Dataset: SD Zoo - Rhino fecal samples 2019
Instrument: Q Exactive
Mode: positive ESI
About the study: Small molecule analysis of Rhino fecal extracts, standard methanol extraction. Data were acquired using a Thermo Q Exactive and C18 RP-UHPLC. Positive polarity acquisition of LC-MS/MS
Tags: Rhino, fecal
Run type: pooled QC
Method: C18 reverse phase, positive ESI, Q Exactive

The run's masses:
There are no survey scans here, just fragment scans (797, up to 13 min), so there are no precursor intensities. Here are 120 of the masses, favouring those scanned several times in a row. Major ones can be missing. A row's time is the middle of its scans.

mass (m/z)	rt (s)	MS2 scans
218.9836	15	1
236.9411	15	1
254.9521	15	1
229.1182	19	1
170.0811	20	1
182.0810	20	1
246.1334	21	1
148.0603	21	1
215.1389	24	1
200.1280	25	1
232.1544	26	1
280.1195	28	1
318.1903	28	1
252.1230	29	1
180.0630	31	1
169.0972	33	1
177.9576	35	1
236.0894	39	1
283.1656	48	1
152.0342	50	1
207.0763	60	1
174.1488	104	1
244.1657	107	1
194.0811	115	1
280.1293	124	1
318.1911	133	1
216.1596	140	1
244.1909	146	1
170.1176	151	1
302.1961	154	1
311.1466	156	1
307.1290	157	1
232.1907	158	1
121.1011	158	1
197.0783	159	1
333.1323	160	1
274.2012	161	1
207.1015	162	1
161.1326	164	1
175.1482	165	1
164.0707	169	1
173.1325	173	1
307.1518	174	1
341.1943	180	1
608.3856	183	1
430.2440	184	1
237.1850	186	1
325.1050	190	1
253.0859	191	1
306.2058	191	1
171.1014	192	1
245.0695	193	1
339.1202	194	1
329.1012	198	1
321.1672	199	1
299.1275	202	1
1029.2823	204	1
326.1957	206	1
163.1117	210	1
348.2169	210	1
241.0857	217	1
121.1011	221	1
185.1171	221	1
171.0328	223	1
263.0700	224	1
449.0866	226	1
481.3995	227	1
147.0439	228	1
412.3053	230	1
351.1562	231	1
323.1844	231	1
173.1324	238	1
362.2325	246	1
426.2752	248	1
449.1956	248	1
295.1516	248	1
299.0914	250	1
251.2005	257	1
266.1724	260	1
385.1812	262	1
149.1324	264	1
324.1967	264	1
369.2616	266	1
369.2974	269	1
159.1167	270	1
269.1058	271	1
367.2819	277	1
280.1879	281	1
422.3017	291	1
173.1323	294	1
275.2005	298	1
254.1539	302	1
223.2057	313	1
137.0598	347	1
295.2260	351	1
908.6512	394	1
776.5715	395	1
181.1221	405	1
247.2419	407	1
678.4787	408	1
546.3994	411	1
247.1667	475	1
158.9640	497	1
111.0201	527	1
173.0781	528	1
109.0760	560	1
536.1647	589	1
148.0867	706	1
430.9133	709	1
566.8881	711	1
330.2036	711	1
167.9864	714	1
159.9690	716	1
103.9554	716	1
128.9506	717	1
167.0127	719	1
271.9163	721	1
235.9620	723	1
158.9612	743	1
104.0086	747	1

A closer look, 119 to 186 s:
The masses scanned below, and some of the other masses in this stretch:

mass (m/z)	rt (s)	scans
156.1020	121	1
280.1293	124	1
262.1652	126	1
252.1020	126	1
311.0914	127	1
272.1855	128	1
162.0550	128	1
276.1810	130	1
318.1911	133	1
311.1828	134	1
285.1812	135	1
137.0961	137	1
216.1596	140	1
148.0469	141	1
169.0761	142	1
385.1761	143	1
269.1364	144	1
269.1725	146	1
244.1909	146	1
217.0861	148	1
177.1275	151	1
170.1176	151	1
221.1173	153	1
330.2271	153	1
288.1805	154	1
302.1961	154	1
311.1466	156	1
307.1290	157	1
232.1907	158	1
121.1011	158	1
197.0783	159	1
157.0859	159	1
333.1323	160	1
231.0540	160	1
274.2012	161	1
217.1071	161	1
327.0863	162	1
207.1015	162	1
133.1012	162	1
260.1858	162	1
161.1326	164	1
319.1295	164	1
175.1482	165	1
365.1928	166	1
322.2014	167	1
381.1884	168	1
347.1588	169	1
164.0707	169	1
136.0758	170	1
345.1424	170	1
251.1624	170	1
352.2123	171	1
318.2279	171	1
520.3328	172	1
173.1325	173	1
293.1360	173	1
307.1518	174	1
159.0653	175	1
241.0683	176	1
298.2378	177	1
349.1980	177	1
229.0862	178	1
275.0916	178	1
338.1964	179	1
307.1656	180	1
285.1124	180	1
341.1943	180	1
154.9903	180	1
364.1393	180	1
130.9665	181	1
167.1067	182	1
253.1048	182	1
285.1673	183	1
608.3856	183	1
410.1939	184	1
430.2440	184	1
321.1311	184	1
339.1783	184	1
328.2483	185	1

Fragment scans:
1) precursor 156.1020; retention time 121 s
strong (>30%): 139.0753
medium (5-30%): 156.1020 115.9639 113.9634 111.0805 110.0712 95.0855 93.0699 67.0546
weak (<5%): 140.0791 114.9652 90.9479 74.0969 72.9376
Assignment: Composition C8H14NO2+; not identified further.
Peak assignments: m/z 67.0546 C5H7+ (C3H7NO2 lost); m/z 93.0699 C7H9+ (CH5NO2 lost); m/z 95.0855 C7H11+ (CH3NO2 lost); m/z 111.0805 C7H11O+ (CH3NO lost); m/z 139.0753 C8H11O2+ (NH3 lost); m/z 156.1020 C8H14NO2+ precursor

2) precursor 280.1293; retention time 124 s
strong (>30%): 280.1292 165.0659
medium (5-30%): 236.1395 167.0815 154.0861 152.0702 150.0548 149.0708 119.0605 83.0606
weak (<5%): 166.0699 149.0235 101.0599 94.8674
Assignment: Formula C13H17N3O4 ([M+H]+), rings plus double bonds: 7. No structure assigned.
Peak assignments: m/z 83.0606 C4H7N2+; m/z 119.0605 C7H7N2+; m/z 149.0235 C8H5O3+; m/z 149.0708 C8H9N2O+; m/z 150.0548 C8H8NO2+; m/z 152.0702 C8H10NO2+; m/z 154.0861 C8H12NO2+; m/z 165.0659 C8H9N2O2+; m/z 167.0815 C8H11N2O2+; m/z 236.1395 C12H18N3O2+ (CO2 lost); m/z 280.1292 C13H18N3O4+ precursor

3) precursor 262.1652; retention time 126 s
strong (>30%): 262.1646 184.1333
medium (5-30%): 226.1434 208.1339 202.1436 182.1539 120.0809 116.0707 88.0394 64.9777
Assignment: Likely formula C12H23NO5 ([M+H]+, ion C12H24NO5+).
Peak assignments: m/z 88.0394 C3H6NO2+; m/z 116.0707 C5H10NO2+; m/z 120.0809 C8H10N+; m/z 182.1539 C11H20NO+ (CH4O4 lost); m/z 184.1333 C10H18NO2+ (C2H6O3 lost); m/z 202.1436 C10H20NO3+ (C2H4O2 lost); m/z 208.1339 C12H18NO2+ (3 H2O lost); m/z 226.1434 C12H20NO3+ (2 H2O lost); m/z 262.1646 C12H24NO5+ precursor

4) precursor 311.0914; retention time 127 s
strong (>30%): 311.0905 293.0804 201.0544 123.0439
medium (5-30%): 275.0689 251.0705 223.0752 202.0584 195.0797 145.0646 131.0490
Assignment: Likely formula C18H14O5 ([M+H]+, ion C18H15O5+).
Structure candidates for C18H14O5 [M+H]+, most likely first: O=C1Oc2ccc(O)cc2C=CC2Oc3cc(O)ccc3CC12 (7%); 4-[2-(3,4-dihydroxyphenyl)ethenyl]naphthalene-1,2,8-triol, Oc1ccc(C=Cc2cc(O)c(O)c3c(O)cccc23)cc1O (6%); something else (87%)
Peak assignments: m/z 123.0439 C7H7O2+; m/z 131.0490 C9H7O+; m/z 145.0646 C10H9O+; m/z 195.0797 C14H11O+; m/z 201.0544 C12H9O3+; m/z 223.0752 C15H11O2+ (C3H4O3 lost); m/z 251.0705 C16H11O3+ (C2H4O2 lost); m/z 293.0804 C18H13O4+ (H2O lost); m/z 311.0905 C18H15O5+ precursor

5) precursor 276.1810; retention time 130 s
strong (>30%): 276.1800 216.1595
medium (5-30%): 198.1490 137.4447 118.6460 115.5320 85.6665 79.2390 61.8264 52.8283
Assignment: Likely formula C13H25NO5 ([M+H]+, ion C13H26NO5+).
Peak assignments: m/z 198.1490 C11H20NO2+ (C2H6O3 lost); m/z 216.1595 C11H22NO3+ (C2H4O2 lost); m/z 276.1800 C13H26NO5+ precursor

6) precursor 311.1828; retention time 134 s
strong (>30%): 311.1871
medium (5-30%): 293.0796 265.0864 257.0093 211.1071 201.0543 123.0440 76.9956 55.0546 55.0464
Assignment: Small ions: 55.0546 C4H7+.

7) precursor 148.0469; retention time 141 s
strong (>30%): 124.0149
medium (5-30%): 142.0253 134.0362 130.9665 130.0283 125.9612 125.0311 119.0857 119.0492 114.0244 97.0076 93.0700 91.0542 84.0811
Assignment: Unassigned.

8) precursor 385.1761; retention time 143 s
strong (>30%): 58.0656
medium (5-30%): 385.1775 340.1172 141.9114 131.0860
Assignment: Ion formula probably C21H25N2O5+.
Structure candidates for C21H25N2O5 [M]+, most likely first: COc1ccc(NC(=O)C2c3c(cc4c(c3OC)OCO4)CC[N+]2(C)C)cc1 (12%); something else (88%)
Peak assignments: m/z 58.0656 C3H8N+; m/z 131.0860 C10H11+; m/z 340.1172 C19H18NO5+ (C2H7N lost); m/z 385.1775 C21H25N2O5+ precursor

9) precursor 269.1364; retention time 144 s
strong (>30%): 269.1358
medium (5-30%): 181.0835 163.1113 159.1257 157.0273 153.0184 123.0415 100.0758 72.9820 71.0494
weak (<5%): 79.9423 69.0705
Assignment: Likely formula C12H22O5 ([M+Na]+, ion C12H22NaO5+). A better scan would help confirm this.
Peak assignments: m/z 69.0705 C5H9+; m/z 71.0494 C4H7O+; m/z 123.0415 C5H8NaO2+; m/z 163.1113 C11H15O+; m/z 181.0835 C8H14NaO3+ (C4H8O2 lost); m/z 269.1358 C12H22NaO5+ precursor

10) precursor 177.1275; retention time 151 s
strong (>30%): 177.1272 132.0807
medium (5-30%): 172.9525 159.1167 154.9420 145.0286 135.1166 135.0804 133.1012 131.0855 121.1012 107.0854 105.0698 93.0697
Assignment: Composition C12H17O+; not identified further.

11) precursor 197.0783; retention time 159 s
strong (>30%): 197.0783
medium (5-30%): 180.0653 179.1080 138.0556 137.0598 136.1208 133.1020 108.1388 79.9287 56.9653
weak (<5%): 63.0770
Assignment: Ion formula probably C8H14NaO4+. This ion alone may not settle the call.

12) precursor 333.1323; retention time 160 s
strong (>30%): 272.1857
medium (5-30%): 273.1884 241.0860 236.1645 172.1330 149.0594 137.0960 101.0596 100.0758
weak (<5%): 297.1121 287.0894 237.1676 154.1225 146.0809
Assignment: Ion formula probably C18H21O6+. A better scan would help confirm this. Some main peaks are unassigned, so the spectrum may be mixed.

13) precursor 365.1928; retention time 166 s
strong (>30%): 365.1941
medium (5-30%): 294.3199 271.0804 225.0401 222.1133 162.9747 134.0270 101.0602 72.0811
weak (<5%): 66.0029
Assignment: Ion formula probably C18H30NaO6+. A better scan would help confirm this.

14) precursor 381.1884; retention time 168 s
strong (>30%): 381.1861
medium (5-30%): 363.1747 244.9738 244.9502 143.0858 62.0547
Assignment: Ion formula probably C18H30NaO7+. A better scan would help confirm this.

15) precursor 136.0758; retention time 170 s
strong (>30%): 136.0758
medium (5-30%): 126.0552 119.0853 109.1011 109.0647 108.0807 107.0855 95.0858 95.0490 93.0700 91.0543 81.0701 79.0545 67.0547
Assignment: Composition C8H10NO+; not identified further.
Peak assignments: m/z 67.0547 C5H7+ (C3H3NO lost); m/z 79.0545 C6H7+ (C2H3NO lost); m/z 81.0701 C6H9+ (C2HNO lost); m/z 91.0543 C7H7+ (CH3NO lost); m/z 93.0700 C7H9+ (HNCO lost); m/z 95.0490 C6H7O+ (C2H3N lost); m/z 108.0807 C7H10N+ (CO lost); m/z 109.0647 C7H9O+ (HCN lost); m/z 136.0758 C8H10NO+ precursor

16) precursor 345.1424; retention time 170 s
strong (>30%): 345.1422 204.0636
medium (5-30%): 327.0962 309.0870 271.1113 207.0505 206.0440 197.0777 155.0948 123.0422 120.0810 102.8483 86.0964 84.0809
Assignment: Composition C16H22N2NaO5+; not identified further. A better scan would help confirm this.
Peak assignments: m/z 84.0809 C5H10N+; m/z 86.0964 C5H12N+; m/z 120.0810 C8H10N+; m/z 123.0422 C5H8NaO2+; m/z 197.0777 C8H14NaO4+; m/z 204.0636 C9H11NNaO3+; m/z 206.0440 C10H8NO4+; m/z 207.0505 C8H10NNaO4+•; m/z 345.1422 C16H22N2NaO5+ precursor

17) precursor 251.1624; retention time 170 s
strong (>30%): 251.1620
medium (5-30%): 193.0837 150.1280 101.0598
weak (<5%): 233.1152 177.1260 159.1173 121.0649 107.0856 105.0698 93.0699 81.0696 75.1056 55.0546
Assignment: Ion formula probably C13H24NaO3+. A better scan would help confirm this.
Structure candidates for C13H24O3 [M+Na]+, most likely first: menthyl lactate, CC1CCC(C(C)C)C(OC(=O)C(C)O)C1 (18%); something else (82%)
Peak assignments: m/z 55.0546 C4H7+; m/z 81.0696 C6H9+; m/z 93.0699 C7H9+; m/z 101.0598 C5H9O2+; m/z 105.0698 C8H9+; m/z 107.0856 C8H11+; m/z 121.0649 C8H9O+; m/z 159.1173 C12H15+; m/z 177.1260 C10H18NaO+ (C3H6O2 lost); m/z 193.0837 C9H14NaO3+ (C4H10 lost); m/z 251.1620 C13H24NaO3+ precursor

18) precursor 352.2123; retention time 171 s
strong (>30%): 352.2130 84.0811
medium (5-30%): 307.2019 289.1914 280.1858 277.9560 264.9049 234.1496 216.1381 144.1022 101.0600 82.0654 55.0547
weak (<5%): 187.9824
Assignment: Ion formula probably C19H30NO5+. A better scan would help confirm this.
Peak assignments: m/z 55.0547 C4H7+; m/z 82.0654 C5H8N+; m/z 84.0811 C5H10N+; m/z 101.0600 C5H9O2+; m/z 144.1022 C7H14NO2+; m/z 216.1381 C14H18NO+; m/z 234.1496 C14H20NO2+; m/z 352.2130 C19H30NO5+ precursor

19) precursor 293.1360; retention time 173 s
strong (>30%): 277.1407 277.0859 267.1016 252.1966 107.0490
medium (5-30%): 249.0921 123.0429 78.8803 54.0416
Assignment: Ion formula probably C14H22NaO5+. May be an in-source fragment. Some main peaks are unassigned, so the spectrum may be mixed.

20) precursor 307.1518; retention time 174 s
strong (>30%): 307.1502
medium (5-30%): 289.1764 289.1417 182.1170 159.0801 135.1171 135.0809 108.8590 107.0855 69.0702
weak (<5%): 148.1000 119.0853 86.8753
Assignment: Ion formula probably C15H24NaO5+.
Peak assignments: m/z 69.0702 C5H9+; m/z 107.0855 C8H11+; m/z 119.0853 C9H11+; m/z 135.0809 C9H11O+; m/z 135.1171 C10H15+; m/z 159.0801 C11H11O+; m/z 289.1417 C15H22NaO4+ (H2O lost); m/z 307.1502 C15H24NaO5+ precursor

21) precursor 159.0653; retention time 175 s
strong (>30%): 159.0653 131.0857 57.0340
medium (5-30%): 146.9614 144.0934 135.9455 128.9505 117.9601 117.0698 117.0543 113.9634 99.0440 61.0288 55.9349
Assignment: Ion formula probably C7H11O4+. May be an in-source fragment.
Peak assignments: m/z 57.0340 C3H5O+; m/z 61.0288 C2H5O2+ (C5H6O2 lost); m/z 99.0440 C5H7O2+ (C2H4O2 lost); m/z 117.0543 C5H9O3+ (C2H2O lost); m/z 159.0653 C7H11O4+ precursor

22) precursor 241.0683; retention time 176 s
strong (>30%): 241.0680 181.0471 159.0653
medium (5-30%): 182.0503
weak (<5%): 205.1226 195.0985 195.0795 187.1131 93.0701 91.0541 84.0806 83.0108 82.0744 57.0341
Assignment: Likely triacetin, CC(=O)OCC(COC(C)=O)OC(C)=O (C9H14O6, [M+Na]+).
Structure candidates for C9H14O6 [M+Na]+, most likely first: triacetin, CC(=O)OCC(COC(C)=O)OC(C)=O (88%); something else (12%)
Peak assignments: m/z 91.0541 C7H7+; m/z 93.0701 C7H9+; m/z 159.0653 C7H11O4+ (C2H3NaO2 lost); m/z 181.0471 C7H10NaO4+ (C2H4O2 lost); m/z 241.0680 C9H14NaO6+ precursor

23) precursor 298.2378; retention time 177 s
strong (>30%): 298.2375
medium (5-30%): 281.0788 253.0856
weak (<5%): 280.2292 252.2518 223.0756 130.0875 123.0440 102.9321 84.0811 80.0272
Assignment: Ion formula probably C17H32NO3+. A better scan would help confirm this.

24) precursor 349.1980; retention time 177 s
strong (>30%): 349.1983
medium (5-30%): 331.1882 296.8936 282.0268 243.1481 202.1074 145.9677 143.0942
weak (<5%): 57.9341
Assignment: Ion formula probably C18H30NaO5+. A better scan would help confirm this.

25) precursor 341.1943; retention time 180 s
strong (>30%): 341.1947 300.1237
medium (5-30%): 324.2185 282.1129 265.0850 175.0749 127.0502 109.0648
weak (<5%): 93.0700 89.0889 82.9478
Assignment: Small ions: 127.0502 C5H7N2O2+, 109.0648 C7H9O+, 93.0700 C7H9+.

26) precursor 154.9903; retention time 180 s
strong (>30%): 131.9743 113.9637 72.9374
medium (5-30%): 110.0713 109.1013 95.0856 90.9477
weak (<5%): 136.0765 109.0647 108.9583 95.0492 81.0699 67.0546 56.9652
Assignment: Reads as inorganic or metal-containing ion.

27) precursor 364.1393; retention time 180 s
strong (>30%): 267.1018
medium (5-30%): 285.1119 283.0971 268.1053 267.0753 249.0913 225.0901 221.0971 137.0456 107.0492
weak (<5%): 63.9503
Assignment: Likely formula C18H18O7 ([M+NH4]+, ion C18H22NO7+). A better scan would help confirm this.
Structure candidates for C18H18O7 [M+NH4]+, most likely first: Inumakilactone B, C=CC1OC(=O)C=C2C3(C)C4OC4C(O)C4(C)C(=O)OC(C43)C3OC213 (10%); Icacenone, O=C1CC2C(CC3OC(=O)C4C3C23COC4(O)C(O)C3)c2occc21 (3%); O=C(O)CCCC1=C(CCCC(=O)O)C(=O)c2c(O)cccc2C1=O (3%); something else (84%)
Peak assignments: m/z 107.0492 C7H7O+; m/z 221.0971 C16H13O+; m/z 225.0901 C15H13O2+; m/z 249.0913 C17H13O2+; m/z 267.1018 C17H15O3+; m/z 283.0971 C17H15O4+; m/z 285.1119 C17H17O4+ (CH5NO3 lost)

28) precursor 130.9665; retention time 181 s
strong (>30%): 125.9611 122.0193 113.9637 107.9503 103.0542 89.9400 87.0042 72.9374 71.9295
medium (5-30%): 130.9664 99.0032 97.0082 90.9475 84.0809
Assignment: Probably not a sample metabolite as such: iron adduct ion, FeC2H5NO2+.

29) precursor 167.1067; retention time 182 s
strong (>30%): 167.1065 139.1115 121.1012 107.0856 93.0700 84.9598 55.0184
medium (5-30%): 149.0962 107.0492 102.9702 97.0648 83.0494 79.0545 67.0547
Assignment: Composition C10H15O2+; not identified further.
Peak assignments: m/z 55.0184 C3H3O+; m/z 67.0547 C5H7+; m/z 79.0545 C6H7+ (C4H8O2 lost); m/z 83.0494 C5H7O+ (C5H8O lost); m/z 93.0700 C7H9+ (C3H6O2 lost); m/z 97.0648 C6H9O+ (C4H6O lost); m/z 107.0492 C7H7O+ (C3H8O lost); m/z 107.0856 C8H11+ (C2H4O2 lost); m/z 121.1012 C9H13+ (CH2O2 lost); m/z 139.1115 C9H15O+ (CO lost); m/z 149.0962 C10H13O+ (H2O lost); m/z 167.1065 C10H15O2+ precursor

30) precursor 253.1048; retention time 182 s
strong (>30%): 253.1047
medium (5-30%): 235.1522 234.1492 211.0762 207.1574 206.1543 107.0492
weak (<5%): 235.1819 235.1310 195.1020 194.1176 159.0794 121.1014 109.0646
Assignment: Small ions: 121.1014 C9H13+, 109.0646 C7H9O+.

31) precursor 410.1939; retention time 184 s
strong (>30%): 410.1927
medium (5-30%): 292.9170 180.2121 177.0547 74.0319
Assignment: Ion formula probably C22H29NNaO5+.

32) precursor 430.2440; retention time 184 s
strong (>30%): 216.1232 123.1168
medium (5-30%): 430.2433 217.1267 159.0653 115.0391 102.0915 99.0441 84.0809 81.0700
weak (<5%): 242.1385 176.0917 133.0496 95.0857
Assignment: Likely COC(=O)CCC(=O)OCCN1C(C)(C)CC(OC(=O)CCC(=O)OC)CC1(C)C (C21H35NO8, [M+H]+). Likely class: Carboxylic acids and derivatives.
Structure candidates for C21H35NO8 [M+H]+, most likely first: COC(=O)CCC(=O)OCCN1C(C)(C)CC(OC(=O)CCC(=O)OC)CC1(C)C (78%); something else (22%)
Peak assignments: m/z 81.0700 C6H9+; m/z 84.0809 C5H10N+ tetrahydropyridinium (piperidine type); m/z 99.0441 C5H7O2+; m/z 102.0915 C5H12NO+; m/z 115.0391 C5H7O3+ from *C(=O)CCC(=O)OC; m/z 123.1168 C9H15+; m/z 159.0653 C7H11O4+ from *CCOC(=O)CCC(=O)OC; m/z 176.0917 C7H14NO4+; m/z 216.1232 C10H18NO4+; m/z 242.1385 C12H20NO4+; m/z 430.2433 C21H36NO8+ precursor

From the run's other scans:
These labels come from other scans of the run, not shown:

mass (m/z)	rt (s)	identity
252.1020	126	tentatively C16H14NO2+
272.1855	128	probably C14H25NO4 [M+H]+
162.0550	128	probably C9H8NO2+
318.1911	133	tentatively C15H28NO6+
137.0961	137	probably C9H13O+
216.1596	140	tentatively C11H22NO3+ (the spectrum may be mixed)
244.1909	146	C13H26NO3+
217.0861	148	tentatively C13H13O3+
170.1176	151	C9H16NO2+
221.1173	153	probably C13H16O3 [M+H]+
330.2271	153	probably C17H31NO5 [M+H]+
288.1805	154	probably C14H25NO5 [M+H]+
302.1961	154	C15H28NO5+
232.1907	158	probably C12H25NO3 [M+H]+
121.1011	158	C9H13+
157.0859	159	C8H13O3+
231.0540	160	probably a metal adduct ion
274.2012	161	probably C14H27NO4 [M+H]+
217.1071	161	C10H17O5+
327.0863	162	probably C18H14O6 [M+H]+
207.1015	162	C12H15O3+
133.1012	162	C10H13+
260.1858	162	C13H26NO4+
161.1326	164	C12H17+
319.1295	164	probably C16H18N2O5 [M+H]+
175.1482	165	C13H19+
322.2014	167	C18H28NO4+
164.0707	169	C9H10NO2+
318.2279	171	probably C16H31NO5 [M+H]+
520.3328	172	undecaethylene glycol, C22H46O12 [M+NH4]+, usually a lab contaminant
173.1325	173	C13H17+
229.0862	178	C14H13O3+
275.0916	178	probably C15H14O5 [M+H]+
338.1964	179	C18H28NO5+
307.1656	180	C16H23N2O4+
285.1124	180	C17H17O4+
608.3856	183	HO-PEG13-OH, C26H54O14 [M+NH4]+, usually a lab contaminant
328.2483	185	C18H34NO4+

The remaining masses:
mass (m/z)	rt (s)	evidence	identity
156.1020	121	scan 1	C8H14NO2+
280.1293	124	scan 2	probably C13H17N3O4 [M+H]+
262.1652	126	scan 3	probably C12H23NO5 [M+H]+
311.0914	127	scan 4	probably C18H14O5 [M+H]+
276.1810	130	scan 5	probably C13H25NO5 [M+H]+
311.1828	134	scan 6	unknown
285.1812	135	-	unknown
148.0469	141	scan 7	unknown
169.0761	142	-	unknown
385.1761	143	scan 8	tentatively C21H25N2O5+
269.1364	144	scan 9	probably C12H22O5 [M+Na]+
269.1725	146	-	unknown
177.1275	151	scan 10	probably C12H17O+
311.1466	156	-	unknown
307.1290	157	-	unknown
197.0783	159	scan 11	tentatively C8H14NaO4+
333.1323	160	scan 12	tentatively C18H21O6+ (the spectrum may be mixed)
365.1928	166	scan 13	tentatively C18H30NaO6+
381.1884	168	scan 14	tentatively C18H30NaO7+
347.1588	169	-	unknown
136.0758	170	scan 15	C8H10NO+
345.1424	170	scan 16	probably C16H22N2NaO5+
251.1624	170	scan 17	tentatively C13H24NaO3+
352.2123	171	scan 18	tentatively C19H30NO5+
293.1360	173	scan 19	tentatively C14H22NaO5+ (the spectrum may be mixed)
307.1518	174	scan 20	tentatively C15H24NaO5+
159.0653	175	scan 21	tentatively C7H11O4+
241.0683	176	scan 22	likely triacetin, C9H14O6 [M+Na]+
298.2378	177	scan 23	tentatively C17H32NO3+
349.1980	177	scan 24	tentatively C18H30NaO5+
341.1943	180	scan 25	unknown
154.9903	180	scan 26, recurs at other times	probably an inorganic or metal-containing ion (perhaps background, or a peak's tail)
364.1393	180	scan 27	probably C18H18O7 [M+NH4]+
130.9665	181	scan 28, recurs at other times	probably an iron adduct ion (perhaps background, or a peak's tail)
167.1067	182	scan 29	C10H15O2+
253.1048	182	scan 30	unknown
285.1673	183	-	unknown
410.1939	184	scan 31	tentatively C22H29NNaO5+
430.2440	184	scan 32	likely COC(=O)CCC(=O)OCCN1C(C)(C)CC(OC(=O)CCC(=O)OC)CC1(C)C, C21H35NO8 [M+H]+, usually a lab contaminant
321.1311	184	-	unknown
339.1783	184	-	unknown